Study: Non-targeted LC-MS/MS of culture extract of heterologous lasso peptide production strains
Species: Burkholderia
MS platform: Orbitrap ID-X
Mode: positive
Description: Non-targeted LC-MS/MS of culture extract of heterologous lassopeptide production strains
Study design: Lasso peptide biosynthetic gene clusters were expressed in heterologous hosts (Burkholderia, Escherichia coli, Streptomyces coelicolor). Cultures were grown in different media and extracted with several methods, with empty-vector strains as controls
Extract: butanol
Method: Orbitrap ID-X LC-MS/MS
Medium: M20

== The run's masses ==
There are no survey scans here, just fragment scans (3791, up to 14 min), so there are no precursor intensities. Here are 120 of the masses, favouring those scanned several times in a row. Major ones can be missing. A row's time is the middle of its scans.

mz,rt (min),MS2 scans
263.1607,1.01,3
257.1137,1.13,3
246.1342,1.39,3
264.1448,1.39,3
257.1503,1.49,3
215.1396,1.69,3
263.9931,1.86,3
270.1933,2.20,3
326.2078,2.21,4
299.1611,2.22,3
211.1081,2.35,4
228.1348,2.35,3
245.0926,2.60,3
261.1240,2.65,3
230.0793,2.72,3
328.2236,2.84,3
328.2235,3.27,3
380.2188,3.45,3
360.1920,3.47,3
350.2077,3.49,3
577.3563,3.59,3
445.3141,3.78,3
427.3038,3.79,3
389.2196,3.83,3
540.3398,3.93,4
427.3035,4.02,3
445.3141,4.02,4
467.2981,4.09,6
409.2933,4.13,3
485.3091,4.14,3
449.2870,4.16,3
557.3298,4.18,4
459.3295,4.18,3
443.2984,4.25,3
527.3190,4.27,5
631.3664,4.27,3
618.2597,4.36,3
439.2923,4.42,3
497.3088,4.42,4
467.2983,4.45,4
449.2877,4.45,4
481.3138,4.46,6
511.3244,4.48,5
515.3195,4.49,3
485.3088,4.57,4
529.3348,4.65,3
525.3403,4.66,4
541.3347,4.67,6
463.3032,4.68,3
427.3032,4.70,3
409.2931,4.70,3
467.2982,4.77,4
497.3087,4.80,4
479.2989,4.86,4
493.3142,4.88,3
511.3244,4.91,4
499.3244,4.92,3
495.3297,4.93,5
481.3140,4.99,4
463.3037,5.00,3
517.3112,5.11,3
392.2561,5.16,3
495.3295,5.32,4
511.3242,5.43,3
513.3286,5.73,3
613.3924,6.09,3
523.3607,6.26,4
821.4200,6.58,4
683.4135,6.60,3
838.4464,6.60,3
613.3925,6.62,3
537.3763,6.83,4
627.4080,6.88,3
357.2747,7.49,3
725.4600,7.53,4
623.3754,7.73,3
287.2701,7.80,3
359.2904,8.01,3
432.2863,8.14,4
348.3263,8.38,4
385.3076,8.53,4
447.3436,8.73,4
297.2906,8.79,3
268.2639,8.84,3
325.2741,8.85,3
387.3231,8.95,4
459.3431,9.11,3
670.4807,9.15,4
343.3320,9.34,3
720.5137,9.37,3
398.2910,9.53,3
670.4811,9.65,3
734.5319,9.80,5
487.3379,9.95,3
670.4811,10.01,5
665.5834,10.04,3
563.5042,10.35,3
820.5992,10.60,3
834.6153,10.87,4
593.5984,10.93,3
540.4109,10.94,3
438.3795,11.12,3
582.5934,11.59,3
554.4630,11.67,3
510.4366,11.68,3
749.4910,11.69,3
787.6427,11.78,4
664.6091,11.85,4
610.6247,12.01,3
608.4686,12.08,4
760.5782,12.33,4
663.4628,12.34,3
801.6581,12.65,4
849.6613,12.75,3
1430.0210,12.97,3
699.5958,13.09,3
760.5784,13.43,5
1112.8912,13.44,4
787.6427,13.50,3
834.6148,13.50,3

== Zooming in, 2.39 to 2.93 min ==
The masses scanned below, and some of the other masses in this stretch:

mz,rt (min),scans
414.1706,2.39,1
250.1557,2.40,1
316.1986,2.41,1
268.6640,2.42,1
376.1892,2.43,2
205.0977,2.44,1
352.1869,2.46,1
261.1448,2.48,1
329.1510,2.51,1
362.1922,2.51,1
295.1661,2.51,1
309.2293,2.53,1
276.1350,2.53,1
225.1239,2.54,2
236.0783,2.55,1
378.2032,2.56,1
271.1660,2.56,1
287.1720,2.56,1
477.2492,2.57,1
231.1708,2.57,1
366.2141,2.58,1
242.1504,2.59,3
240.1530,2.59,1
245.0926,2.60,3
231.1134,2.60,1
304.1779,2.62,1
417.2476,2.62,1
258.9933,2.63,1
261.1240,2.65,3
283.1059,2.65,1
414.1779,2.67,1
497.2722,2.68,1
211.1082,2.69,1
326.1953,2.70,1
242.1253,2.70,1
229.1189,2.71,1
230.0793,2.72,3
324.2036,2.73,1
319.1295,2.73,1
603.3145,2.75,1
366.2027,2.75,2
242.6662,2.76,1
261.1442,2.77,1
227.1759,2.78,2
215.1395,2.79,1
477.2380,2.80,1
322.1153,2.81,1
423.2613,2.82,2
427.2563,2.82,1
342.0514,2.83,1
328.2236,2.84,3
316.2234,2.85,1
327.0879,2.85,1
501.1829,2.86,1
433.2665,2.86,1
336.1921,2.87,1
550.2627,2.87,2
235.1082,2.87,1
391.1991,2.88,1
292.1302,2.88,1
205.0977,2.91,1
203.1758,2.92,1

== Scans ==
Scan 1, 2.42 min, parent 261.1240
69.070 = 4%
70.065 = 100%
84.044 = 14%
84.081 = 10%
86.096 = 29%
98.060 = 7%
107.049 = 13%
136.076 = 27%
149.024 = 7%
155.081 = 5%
cyclo(tyrosyl-prolyl), O=C1NC(Cc2ccc(O)cc2)C(=O)N2CCCC12 or a close isomer (C14H16N2O3, [M+H]+). (p = 0.97). Likely class: Carboxylic acids and derivatives.
Peak formulas, by exact mass: m/z 69.070 C5H9+ (C9H8N2O3 lost); m/z 70.065 C4H8N+ (C10H9NO3 lost); m/z 84.044 C4H6NO+ (C10H11NO2 lost); m/z 84.081 C5H10N+ (C9H7NO3 lost); m/z 86.096 C5H12N+ (C9H5NO3 lost); m/z 98.060 C5H8NO+ (C9H9NO2 lost); m/z 107.049 C7H7O+ (C7H10N2O2 lost); m/z 136.076 C8H10NO+ (C6H7NO2 lost); m/z 149.024 C8H5O3+ (C6H12N2 lost); m/z 155.081 C7H11N2O2+ (C7H6O lost)

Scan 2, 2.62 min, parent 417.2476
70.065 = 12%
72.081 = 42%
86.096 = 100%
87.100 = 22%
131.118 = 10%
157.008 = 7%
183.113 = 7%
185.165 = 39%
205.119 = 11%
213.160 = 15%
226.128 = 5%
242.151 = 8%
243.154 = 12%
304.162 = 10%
Low-mass fragments fit 131.118 C6H15N2O+, 86.096 C5H12N+, 72.081 C4H10N+, 70.065 C4H8N+. Commonly read as 86.096 (leucine or isoleucine immonium), though other structures fit.

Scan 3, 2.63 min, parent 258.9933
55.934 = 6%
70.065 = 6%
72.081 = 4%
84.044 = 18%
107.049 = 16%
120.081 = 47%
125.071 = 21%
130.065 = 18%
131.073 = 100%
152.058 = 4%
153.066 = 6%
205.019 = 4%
Not annotated.

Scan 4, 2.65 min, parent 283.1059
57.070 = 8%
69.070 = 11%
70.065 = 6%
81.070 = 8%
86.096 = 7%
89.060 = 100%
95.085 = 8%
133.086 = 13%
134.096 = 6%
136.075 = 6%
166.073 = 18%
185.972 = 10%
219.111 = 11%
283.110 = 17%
This mass peaks at the same time as that of scan 1, and together they fit one molecule, C14H16N2O3, as [M+H]+ there and [M+Na]+ here. Likely cyclo(tyrosyl-prolyl), O=C1NC(Cc2ccc(O)cc2)C(=O)N2CCCC12 or a close isomer (C14H16N2O3, [M+Na]+). (p = 0.85). Likely class: Carboxylic acids and derivatives. Another ion of the same compound would help confirm this.
Peak formulas, by exact mass: m/z 57.070 C4H9+; m/z 69.070 C5H9+; m/z 70.065 C4H8N+; m/z 81.070 C6H9+; m/z 86.096 C5H12N+ (C9H4NNaO3 lost); m/z 95.085 C7H11+ (C7H5N2NaO3 lost); m/z 134.096 C9H12N+ (C5H4NNaO3 lost); m/z 136.075 C8H10NO+ (C6H6NNaO2 lost); m/z 166.073 C8H10N2O2+•

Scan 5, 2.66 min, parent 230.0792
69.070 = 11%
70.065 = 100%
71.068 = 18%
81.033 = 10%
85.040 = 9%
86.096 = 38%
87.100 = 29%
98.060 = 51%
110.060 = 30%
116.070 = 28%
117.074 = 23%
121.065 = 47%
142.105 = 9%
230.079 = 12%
Best ion formula, uncertain: C11H13NNaO3+. Another ion of the same compound would help confirm this. (p = 0.82).
Peak formulas, by exact mass: m/z 69.070 C5H9+ (C6H4NNaO3 lost); m/z 70.065 C4H8N+ (C7H5NaO3 lost); m/z 81.033 C5H5O+ (C6H8NNaO2 lost); m/z 98.060 C5H8NO+ (C6H5NaO2 lost); m/z 110.060 C6H8NO+ (C5H5NaO2 lost); m/z 116.070 C5H10NO2+ (C6H3NaO lost); m/z 121.065 C8H9O+ (C3H4NNaO2 lost); m/z 230.079 C11H13NNaO3+ (precursor)

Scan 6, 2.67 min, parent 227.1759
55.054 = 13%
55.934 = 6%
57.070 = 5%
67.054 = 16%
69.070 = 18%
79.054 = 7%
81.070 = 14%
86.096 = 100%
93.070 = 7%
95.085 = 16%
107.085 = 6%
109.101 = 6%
Likely formula C12H22N2O2 ([M+H]+, ion C12H23N2O2+). (p = 0.82). Likely class: Carboxylic acids and derivatives.
Peak formulas, by exact mass: m/z 55.054 C4H7+ (C8H16N2O2 lost); m/z 57.070 C4H9+ (C8H14N2O2 lost); m/z 67.054 C5H7+ (C7H16N2O2 lost); m/z 69.070 C5H9+ (C7H14N2O2 lost); m/z 79.054 C6H7+ (C6H16N2O2 lost); m/z 81.070 C6H9+ (C6H14N2O2 lost); m/z 86.096 C5H12N+ (C7H11NO2 lost); m/z 93.070 C7H9+ (C5H14N2O2 lost); m/z 95.085 C7H11+ (C5H12N2O2 lost); m/z 107.085 C8H11+ (C4H12N2O2 lost); m/z 109.101 C8H13+ (C4H10N2O2 lost)
Chance of each structure for C12H22N2O2 [M+H]+: Cyclo(L-leucyl-leucyl), CC(C)CC1NC(=O)C(CC(C)C)NC1=O, p=0.27; Cyclo-(Leu-Ile), CCC(C)C1N=C(O)C(CC(C)C)N=C1O, p=0.04; not listed, p=0.69

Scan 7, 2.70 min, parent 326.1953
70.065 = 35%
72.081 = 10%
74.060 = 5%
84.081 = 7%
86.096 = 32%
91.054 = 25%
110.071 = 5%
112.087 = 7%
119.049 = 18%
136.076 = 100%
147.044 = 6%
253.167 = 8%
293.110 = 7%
Low-mass fragments fit 136.076 C8H10NO+, 112.087 C5H10N3+, 110.071 C5H8N3+, 91.054 C7H7+, 86.096 C5H12N+, 84.081 C5H10N+, 74.060 C3H8NO+, 72.081 C4H10N+, 70.065 C4H8N+. Commonly read as 136.076 (tyrosine immonium), 91.054 (benzyl or tropylium), 86.096 (leucine or isoleucine immonium), though other structures fit.

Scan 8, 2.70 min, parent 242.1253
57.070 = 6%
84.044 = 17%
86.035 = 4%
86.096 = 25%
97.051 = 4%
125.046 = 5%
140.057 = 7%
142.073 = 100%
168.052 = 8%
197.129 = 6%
Likely formula C9H15N5O3 ([M+H]+, ion C9H16N5O3+). (p = 0.94). Likely class: Diazines.
Peak formulas, by exact mass: m/z 57.070 C4H9+ (C5H7N5O3 lost); m/z 84.044 C4H6NO+ (C5H10N4O2 lost); m/z 86.096 C5H12N+ (C4H4N4O3 lost); m/z 125.046 C4H5N4O+ (C5H11NO2 lost); m/z 168.052 C5H6N5O2+ (C4H10O lost)

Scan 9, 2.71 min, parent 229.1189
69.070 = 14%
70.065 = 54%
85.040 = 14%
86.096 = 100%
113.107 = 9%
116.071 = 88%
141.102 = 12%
Likely formula C10H16N2O4 ([M+H]+, ion C10H17N2O4+). (p = 0.91). Likely class: Carboxylic acids and derivatives. This scan alone may not settle the call.
Peak formulas, by exact mass: m/z 69.070 C5H9+ (C5H8N2O4 lost); m/z 70.065 C4H8N+ (C6H9NO4 lost); m/z 85.040 C3H5N2O+ (C7H12O3 lost); m/z 86.096 C5H12N+ (C5H5NO4 lost); m/z 113.107 C6H13N2+ (C4H4O4 lost); m/z 116.071 C5H10NO2+ (C5H7NO2 lost); m/z 141.102 C7H13N2O+ (C3H4O3 lost)
Chance of each structure for C10H16N2O4 [M+H]+: 2-(5-butan-2-yl-3,6-dioxopiperazin-2-yl)acetic acid, CCC(C)C1NC(=O)C(CC(=O)O)NC1=O (in silico), p=0.09; CC(C)CC1NC(=O)C(CC(=O)O)NC1=O, p=0.08; not listed, p=0.83

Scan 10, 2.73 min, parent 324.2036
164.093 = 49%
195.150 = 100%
Ranked ion formulas (unconfirmed): C15H26N5O3+ 0.68. The first would be C15H25N5O3 as [M+H]+. Assuming C15H26N5O3+: assigned product ions: 195.150 C11H19N2O+, 164.093 C7H10N5+.

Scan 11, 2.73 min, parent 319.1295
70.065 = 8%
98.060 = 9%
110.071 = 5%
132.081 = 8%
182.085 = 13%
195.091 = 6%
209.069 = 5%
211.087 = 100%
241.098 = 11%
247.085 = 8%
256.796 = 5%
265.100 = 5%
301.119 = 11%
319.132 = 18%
Likely formula C16H18N2O5 ([M+H]+, ion C16H19N2O5+). (p = 0.96).
Peak formulas, by exact mass: m/z 70.065 C4H8N+; m/z 98.060 C5H8NO+; m/z 132.081 C9H10N+ (C7H9NO5 lost); m/z 182.085 C12H10N2+•; m/z 195.091 C13H11N2+ (C3H8O5 lost); m/z 211.087 C13H11N2O+ (C3H8O4 lost); m/z 301.119 C16H17N2O4+ (H2O lost); m/z 319.132 C16H19N2O5+ (precursor)
Chance of each structure for C16H18N2O5 [M+H]+: 1-(1H-perimidin-2-yl)pentane-1,2,3,4,5-pentol, OCC(O)C(O)C(O)C(O)C1=Nc2cccc3cccc(c23)N1, p=0.16; 1-(9H-pyrido[3,4-b]indol-1-yl)pentane-1,2,3,4,5-pentol, OCC(O)C(O)C(O)C(O)c1nccc2c1[nH]c1ccccc12 (in silico), p=0.13; 1-(1H-benzo[f]benzimidazol-2-yl)pentane-1,2,3,4,5-pentol, OCC(O)C(O)C(O)C(O)c1nc2cc3ccccc3cc2[nH]1, p=0.13; OCc1cc2c([nH]c3ccccc32)c(C(O)C(O)C(O)CO)n1, p=0.06; not listed, p=0.52

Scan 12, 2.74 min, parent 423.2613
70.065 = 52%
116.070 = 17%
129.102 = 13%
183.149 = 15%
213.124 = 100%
Likely formula C21H34N4O5 ([M+H]+, ion C21H35N4O5+). (p = 0.97). Likely class: Polypeptides.
Peak formulas, by exact mass: m/z 70.065 C4H8N+; m/z 116.070 C5H10NO2+; m/z 129.102 C6H13N2O+; m/z 183.149 C10H19N2O+; m/z 213.124 C10H17N2O3+
Chance of each structure for C21H34N4O5 [M+H]+: CC(C)CC(NC(=O)C1CCCN1)C(=O)N1CCCC1C(=O)N1CCCC1C(=O)O (in silico), p=0.07; CCC(C)C(NC(=O)C1CCCN1)C(=O)N1CCCC1C(=O)N1CCCC1C(=O)O (in silico), p=0.06; not listed, p=0.87

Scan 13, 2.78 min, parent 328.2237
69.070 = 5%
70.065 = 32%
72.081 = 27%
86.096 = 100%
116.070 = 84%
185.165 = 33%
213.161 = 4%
Likely formula C16H29N3O4 ([M+H]+, ion C16H30N3O4+). (p = 0.99). Likely class: Carboxylic acids and derivatives.
Peak formulas, by exact mass: m/z 69.070 C5H9+; m/z 70.065 C4H8N+; m/z 72.081 C4H10N+; m/z 86.096 C5H12N+; m/z 116.070 C5H10NO2+; m/z 185.165 C10H21N2O+ (C6H9NO3 lost); m/z 213.161 C11H21N2O2+ (C5H9NO2 lost)
Chance of each structure for C16H29N3O4 [M+H]+: Ile-Val-Pro, CCC(C)C(N)C(=O)NC(C(=O)N1CCCC1C(=O)O)C(C)C, p=0.10; Val-Ile-Pro, CCC(C)C(NC(=O)C(N)C(C)C)C(=O)N1CCCC1C(=O)O, p=0.08; Leu-Val-Pro, CC(C)CC(N)C(=O)NC(C(=O)N1CCCC1C(=O)O)C(C)C, p=0.06; Val-Leu-Pro, CC(C)CC(NC(=O)C(N)C(C)C)C(=O)N1CCCC1C(=O)O, p=0.04; not listed, p=0.72

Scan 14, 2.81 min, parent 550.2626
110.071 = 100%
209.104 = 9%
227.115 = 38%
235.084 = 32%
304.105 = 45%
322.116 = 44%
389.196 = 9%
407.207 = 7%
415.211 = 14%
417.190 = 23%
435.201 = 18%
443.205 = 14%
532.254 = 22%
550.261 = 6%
Likely formula C24H35N7O8 ([M+H]+, ion C24H36N7O8+). This scan alone may not settle the call. (p = 0.76).
Peak formulas, by exact mass: m/z 110.071 C5H8N3+; m/z 209.104 C9H13N4O2+; m/z 227.115 C9H15N4O3+; m/z 235.084 C10H11N4O3+; m/z 304.105 C15H16N2O5+•; m/z 443.205 C21H27N6O5+ (C3H9NO3 lost); m/z 550.261 C24H36N7O8+ (precursor)

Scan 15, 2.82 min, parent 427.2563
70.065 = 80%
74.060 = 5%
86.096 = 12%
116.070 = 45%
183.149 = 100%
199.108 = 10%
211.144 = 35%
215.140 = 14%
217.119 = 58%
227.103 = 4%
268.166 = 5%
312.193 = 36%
Likely formula C20H34N4O6 ([M+H]+, ion C20H35N4O6+). (p = 0.98).
Peak formulas, by exact mass: m/z 70.065 C4H8N+; m/z 74.060 C3H8NO+; m/z 86.096 C5H12N+; m/z 116.070 C5H10NO2+; m/z 183.149 C10H19N2O+; m/z 199.108 C9H15N2O3+; m/z 211.144 C11H19N2O2+; m/z 215.140 C10H19N2O3+; m/z 217.119 C9H17N2O4+; m/z 227.103 C10H15N2O4+; m/z 268.166 C13H22N3O3+ (C7H13NO3 lost); m/z 312.193 C15H26N3O4+ (C5H9NO2 lost)

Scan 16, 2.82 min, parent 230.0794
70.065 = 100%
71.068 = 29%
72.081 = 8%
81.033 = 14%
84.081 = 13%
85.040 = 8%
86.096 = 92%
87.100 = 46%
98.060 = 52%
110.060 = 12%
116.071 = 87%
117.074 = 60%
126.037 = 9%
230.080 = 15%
Best ion formula, uncertain: C11H13NNaO3+. Another ion of the same compound would help confirm this. (p = 0.87).
Peak formulas, by exact mass: m/z 70.065 C4H8N+ (C7H5NaO3 lost); m/z 72.081 C4H10N+ (C7H3NaO3 lost); m/z 81.033 C5H5O+ (C6H8NNaO2 lost); m/z 84.081 C5H10N+ (C6H3NaO3 lost); m/z 98.060 C5H8NO+ (C6H5NaO2 lost); m/z 110.060 C6H8NO+ (C5H5NaO2 lost); m/z 116.071 C5H10NO2+ (C6H3NaO lost); m/z 230.080 C11H13NNaO3+ (precursor)

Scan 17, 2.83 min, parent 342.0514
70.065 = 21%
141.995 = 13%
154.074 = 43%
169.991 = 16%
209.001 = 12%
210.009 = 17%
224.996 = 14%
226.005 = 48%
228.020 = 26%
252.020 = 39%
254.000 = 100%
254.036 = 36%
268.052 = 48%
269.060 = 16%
Mass differences fit C5H8O4 to 210.009. Low-mass fragments fit 70.065 C4H8N+. Commonly read as 70.065 (proline immonium), though other structures fit.

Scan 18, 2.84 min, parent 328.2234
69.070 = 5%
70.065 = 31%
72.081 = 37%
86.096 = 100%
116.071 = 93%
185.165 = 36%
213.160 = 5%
Likely formula C16H29N3O4 ([M+H]+, ion C16H30N3O4+). (p = 0.99). Likely class: Carboxylic acids and derivatives.
Peak formulas, by exact mass: m/z 69.070 C5H9+; m/z 70.065 C4H8N+; m/z 72.081 C4H10N+; m/z 86.096 C5H12N+; m/z 116.071 C5H10NO2+; m/z 185.165 C10H21N2O+ (C6H9NO3 lost); m/z 213.160 C11H21N2O2+ (C5H9NO2 lost)
Chance of each structure for C16H29N3O4 [M+H]+: Ile-Val-Pro, CCC(C)C(N)C(=O)NC(C(=O)N1CCCC1C(=O)O)C(C)C, p=0.10; Val-Ile-Pro, CCC(C)C(NC(=O)C(N)C(C)C)C(=O)N1CCCC1C(=O)O, p=0.08; Leu-Val-Pro, CC(C)CC(N)C(=O)NC(C(=O)N1CCCC1C(=O)O)C(C)C, p=0.06; Val-Leu-Pro, CC(C)CC(NC(=O)C(N)C(C)C)C(=O)N1CCCC1C(=O)O, p=0.04; not listed, p=0.72

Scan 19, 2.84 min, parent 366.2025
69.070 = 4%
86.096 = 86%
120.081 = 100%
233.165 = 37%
Tentatively Phe-Leu-Ser, CC(C)CC(NC(=O)C(N)Cc1ccccc1)C(=O)NC(CO)C(=O)O or a related isomer (C18H27N3O5, [M+H]+). (p = 0.53). Likely class: Polypeptides.
Peak formulas, by exact mass: m/z 69.070 C5H9+; m/z 86.096 C5H12N+; m/z 120.081 C8H10N+; m/z 233.165 C14H21N2O+ (C4H7NO4 lost)
Chance of each structure for C18H27N3O5 [M+H]+: Phe-Ile-Ser, CCC(C)C(NC(=O)C(N)Cc1ccccc1)C(=O)NC(CO)C(=O)O, p=0.17; Phe-Leu-Ser, CC(C)CC(NC(=O)C(N)Cc1ccccc1)C(=O)NC(CO)C(=O)O, p=0.17; Leu-Phe-Ser, CC(C)CC(N)C(=O)NC(Cc1ccccc1)C(=O)NC(CO)C(=O)O, p=0.03; not listed, p=0.63

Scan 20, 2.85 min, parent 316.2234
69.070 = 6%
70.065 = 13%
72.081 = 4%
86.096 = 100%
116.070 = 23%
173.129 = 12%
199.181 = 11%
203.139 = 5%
Likely formula C15H29N3O4 ([M+H]+, ion C15H30N3O4+). (p = 0.97).
Peak formulas, by exact mass: m/z 69.070 C5H9+; m/z 70.065 C4H8N+; m/z 72.081 C4H10N+; m/z 86.096 C5H12N+; m/z 116.070 C5H10NO2+; m/z 173.129 C8H17N2O2+ (C7H13NO2 lost); m/z 199.181 C11H23N2O+ (C4H7NO3 lost); m/z 203.139 C9H19N2O3+ (C6H11NO lost)

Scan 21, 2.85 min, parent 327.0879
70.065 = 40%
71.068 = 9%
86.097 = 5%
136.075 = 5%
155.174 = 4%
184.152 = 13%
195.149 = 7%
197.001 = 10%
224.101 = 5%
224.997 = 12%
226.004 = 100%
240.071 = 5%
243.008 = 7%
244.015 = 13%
Low-mass fragments fit 86.097 C5H12N+, 70.065 C4H8N+. Commonly read as 70.065 (proline immonium), though other structures fit.

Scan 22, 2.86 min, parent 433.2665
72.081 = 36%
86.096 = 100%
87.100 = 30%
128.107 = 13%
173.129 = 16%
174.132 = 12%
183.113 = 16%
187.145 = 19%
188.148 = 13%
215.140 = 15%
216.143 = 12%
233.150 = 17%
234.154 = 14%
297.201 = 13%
Likely formula C19H36N4O7 ([M+H]+, ion C19H37N4O7+). (p = 0.78).
Peak formulas, by exact mass: m/z 72.081 C4H10N+; m/z 86.096 C5H12N+; m/z 128.107 C7H14NO+; m/z 173.129 C8H17N2O2+; m/z 183.113 C9H15N2O2+; m/z 187.145 C9H19N2O2+; m/z 215.140 C10H19N2O3+; m/z 233.150 C10H21N2O4+; m/z 297.201 C12H29N2O6+ (C7H8N2O lost)

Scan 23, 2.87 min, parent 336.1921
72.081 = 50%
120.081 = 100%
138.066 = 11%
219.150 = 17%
Likely formula C17H25N3O4 ([M+H]+, ion C17H26N3O4+). (p = 0.99).
Peak formulas, by exact mass: m/z 72.081 C4H10N+; m/z 120.081 C8H10N+; m/z 138.066 C6H8N3O+ (C11H18O3 lost); m/z 219.150 C13H19N2O+ (C4H7NO3 lost)

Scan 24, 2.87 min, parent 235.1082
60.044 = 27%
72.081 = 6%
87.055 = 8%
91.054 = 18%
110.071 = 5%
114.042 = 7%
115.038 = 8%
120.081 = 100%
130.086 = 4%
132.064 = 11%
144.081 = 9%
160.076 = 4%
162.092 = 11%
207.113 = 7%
Likely formula C12H14N2O3 ([M+H]+, ion C12H15N2O3+). (p = 0.84). Likely class: Carboxylic acids and derivatives.
Peak formulas, by exact mass: m/z 60.044 C2H6NO+ (C10H9NO2 lost); m/z 72.081 C4H10N+ (C8H5NO3 lost); m/z 87.055 C3H7N2O+ (C9H8O2 lost); m/z 91.054 C7H7+ (C5H8N2O3 lost); m/z 120.081 C8H10N+ (C4H5NO3 lost); m/z 130.086 C6H12NO2+ (C6H3NO lost); m/z 144.081 C10H10N+ (C2H5NO3 lost); m/z 160.076 C10H10NO+ (C2H5NO2 lost); m/z 162.092 C10H12NO+ (C2H3NO2 lost); m/z 207.113 C11H15N2O2+ (CO lost)
Chance of each structure for C12H14N2O3 [M+H]+: CYCLO(-PHE-SER), O=C1NC(Cc2ccccc2)C(=O)NC1CO, p=0.53; not listed, p=0.47

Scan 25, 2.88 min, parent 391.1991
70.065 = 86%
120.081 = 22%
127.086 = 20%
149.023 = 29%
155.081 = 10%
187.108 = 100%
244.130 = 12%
Likely formula C19H26N4O5 ([M+H]+, ion C19H27N4O5+). (p = 0.98). Likely class: Polypeptides.
Peak formulas, by exact mass: m/z 70.065 C4H8N+; m/z 120.081 C8H10N+; m/z 127.086 C6H11N2O+; m/z 149.023 C8H5O3+; m/z 155.081 C7H11N2O2+; m/z 187.108 C8H15N2O3+; m/z 244.130 C10H18N3O4+ (C9H9NO lost)
Chance of each structure for C19H26N4O5 [M+H]+: CC(NC(=O)C1CCCN1C(=O)CNC(=O)C(N)Cc1ccccc1)C(=O)O (in silico), p=0.05; CC(NC(=O)C1CCCN1C(=O)C(Cc1ccccc1)NC(=O)CN)C(=O)O (in silico), p=0.05; not listed, p=0.90

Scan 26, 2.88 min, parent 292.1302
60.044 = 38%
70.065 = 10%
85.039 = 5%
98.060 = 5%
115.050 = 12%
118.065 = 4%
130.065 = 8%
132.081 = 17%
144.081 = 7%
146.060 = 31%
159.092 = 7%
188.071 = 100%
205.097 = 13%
Likely NC(CO)C(=O)NC(Cc1c[nH]c2ccccc12)C(=O)O or a close isomer (C14H17N3O4, [M+H]+). (p = 0.73). Likely class: Carboxylic acids and derivatives.
Peak formulas, by exact mass: m/z 60.044 C2H6NO+; m/z 70.065 C4H8N+; m/z 85.039 C3H5N2O+; m/z 98.060 C5H8NO+ (C9H10N2O3 lost); m/z 115.050 C4H7N2O2+ (C10H11NO2 lost); m/z 118.065 C8H8N+ (C6H10N2O4 lost); m/z 130.065 C9H8N+ (C5H10N2O4 lost); m/z 132.081 C9H10N+ (C5H8N2O4 lost); m/z 144.081 C10H10N+ (C4H8N2O4 lost); m/z 146.060 C9H8NO+ (C5H10N2O3 lost); m/z 159.092 C10H11N2+ (C4H7NO4 lost); m/z 188.071 C11H10NO2+ (C3H8N2O2 lost); m/z 205.097 C11H13N2O2+ (C3H5NO2 lost)

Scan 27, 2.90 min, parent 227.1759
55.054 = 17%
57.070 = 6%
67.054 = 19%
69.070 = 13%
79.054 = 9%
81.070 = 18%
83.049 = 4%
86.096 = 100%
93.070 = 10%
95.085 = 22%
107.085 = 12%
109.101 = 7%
Best ion formula, uncertain: C12H23N2O2+. This scan alone may not settle the call. (p = 0.83).
Peak formulas, by exact mass: m/z 55.054 C4H7+ (C8H16N2O2 lost); m/z 57.070 C4H9+ (C8H14N2O2 lost); m/z 67.054 C5H7+ (C7H16N2O2 lost); m/z 69.070 C5H9+ (C7H14N2O2 lost); m/z 79.054 C6H7+ (C6H16N2O2 lost); m/z 81.070 C6H9+ (C6H14N2O2 lost); m/z 83.049 C5H7O+ (C7H16N2O lost); m/z 86.096 C5H12N+ (C7H11NO2 lost); m/z 93.070 C7H9+ (C5H14N2O2 lost); m/z 95.085 C7H11+ (C5H12N2O2 lost); m/z 107.085 C8H11+ (C4H12N2O2 lost); m/z 109.101 C8H13+ (C4H10N2O2 lost)

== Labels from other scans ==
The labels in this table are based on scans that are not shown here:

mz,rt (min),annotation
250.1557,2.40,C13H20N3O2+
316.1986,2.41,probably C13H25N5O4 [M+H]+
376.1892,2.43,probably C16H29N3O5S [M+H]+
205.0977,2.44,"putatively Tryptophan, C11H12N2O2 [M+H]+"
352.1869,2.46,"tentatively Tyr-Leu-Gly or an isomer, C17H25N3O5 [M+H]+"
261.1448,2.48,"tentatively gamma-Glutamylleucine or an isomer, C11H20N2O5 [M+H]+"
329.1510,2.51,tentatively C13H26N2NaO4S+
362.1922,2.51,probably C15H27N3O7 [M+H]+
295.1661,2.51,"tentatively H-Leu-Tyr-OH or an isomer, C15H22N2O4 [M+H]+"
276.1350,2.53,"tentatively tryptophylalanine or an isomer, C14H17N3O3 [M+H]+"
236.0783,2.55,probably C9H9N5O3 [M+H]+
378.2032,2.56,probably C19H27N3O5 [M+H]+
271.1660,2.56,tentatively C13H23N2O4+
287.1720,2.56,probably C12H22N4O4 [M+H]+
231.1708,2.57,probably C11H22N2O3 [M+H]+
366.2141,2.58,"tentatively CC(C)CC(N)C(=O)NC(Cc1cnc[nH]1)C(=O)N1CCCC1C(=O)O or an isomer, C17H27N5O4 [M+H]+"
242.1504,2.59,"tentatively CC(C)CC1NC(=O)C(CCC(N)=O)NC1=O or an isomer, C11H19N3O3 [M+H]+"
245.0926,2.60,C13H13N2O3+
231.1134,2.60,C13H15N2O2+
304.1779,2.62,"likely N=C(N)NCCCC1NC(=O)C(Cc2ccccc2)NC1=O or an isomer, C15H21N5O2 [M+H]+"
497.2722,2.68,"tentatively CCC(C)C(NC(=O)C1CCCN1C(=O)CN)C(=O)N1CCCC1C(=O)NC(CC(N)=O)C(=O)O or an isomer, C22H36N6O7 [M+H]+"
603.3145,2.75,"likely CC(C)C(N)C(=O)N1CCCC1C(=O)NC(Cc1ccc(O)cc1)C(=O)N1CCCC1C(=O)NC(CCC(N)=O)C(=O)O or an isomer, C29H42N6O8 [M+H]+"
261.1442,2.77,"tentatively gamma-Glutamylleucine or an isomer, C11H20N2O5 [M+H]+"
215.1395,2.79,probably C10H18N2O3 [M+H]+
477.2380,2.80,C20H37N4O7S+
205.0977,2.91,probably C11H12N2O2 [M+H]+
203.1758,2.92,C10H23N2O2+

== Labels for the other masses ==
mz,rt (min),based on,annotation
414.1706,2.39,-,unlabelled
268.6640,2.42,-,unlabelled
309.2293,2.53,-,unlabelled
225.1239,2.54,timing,probably [M+H-NH3]+ of the molecule that gives 242.1504 (tentatively CC(C)CC1NC(=O)C(CCC(N)=O)NC1=O or an isomer)
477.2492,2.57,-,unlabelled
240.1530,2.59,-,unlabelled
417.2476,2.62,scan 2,unlabelled
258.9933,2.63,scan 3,unlabelled
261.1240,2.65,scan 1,"cyclo(tyrosyl-prolyl) or an isomer, C14H16N2O3 [M+H]+"
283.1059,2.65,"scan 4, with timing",probably [M+Na]+ of the molecule that gives 261.1240 (cyclo(tyrosyl-prolyl) or an isomer)
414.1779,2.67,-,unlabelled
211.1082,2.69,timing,probably [M+H-H2O]+ of the molecule that gives 229.1189 (C10H16N2O4)
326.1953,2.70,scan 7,unlabelled
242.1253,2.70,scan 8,probably C9H15N5O3 [M+H]+
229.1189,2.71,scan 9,probably C10H16N2O4 [M+H]+
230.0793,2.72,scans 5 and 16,tentatively C11H13NNaO3+
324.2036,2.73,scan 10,unlabelled
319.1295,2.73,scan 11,probably C16H18N2O5 [M+H]+
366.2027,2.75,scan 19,"tentatively Phe-Leu-Ser or an isomer, C18H27N3O5 [M+H]+"
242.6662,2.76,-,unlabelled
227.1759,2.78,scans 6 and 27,probably C12H22N2O2 [M+H]+
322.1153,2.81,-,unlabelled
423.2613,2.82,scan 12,probably C21H34N4O5 [M+H]+
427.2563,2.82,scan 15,probably C20H34N4O6 [M+H]+
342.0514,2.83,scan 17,unlabelled
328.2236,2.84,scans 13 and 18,probably C16H29N3O4 [M+H]+
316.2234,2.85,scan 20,probably C15H29N3O4 [M+H]+
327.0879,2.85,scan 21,unlabelled
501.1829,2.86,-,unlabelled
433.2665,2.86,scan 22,probably C19H36N4O7 [M+H]+
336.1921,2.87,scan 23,probably C17H25N3O4 [M+H]+
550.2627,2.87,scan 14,probably C24H35N7O8 [M+H]+
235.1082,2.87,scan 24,probably C12H14N2O3 [M+H]+
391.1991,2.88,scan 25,probably C19H26N4O5 [M+H]+
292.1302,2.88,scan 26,"likely NC(CO)C(=O)NC(Cc1c[nH]c2ccccc12)C(=O)O or an isomer, C14H17N3O4 [M+H]+"

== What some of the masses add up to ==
- At 2.59 min, 2 masses probably come from one molecule, tentatively CC(C)CC1NC(=O)C(CCC(N)=O)NC1=O or an isomer (C11H19N3O3): 242.1504 [M+H]+ and 225.1239 [M+H-NH3]+.
- At 2.65 min, 2 masses probably come from one molecule, cyclo(tyrosyl-prolyl) or an isomer (C14H16N2O3): 261.1240 [M+H]+ and 283.1059 [M+Na]+.
- At 2.71 min, 2 masses probably come from one molecule, C10H16N2O4: 229.1189 [M+H]+ and 211.1082 [M+H-H2O]+.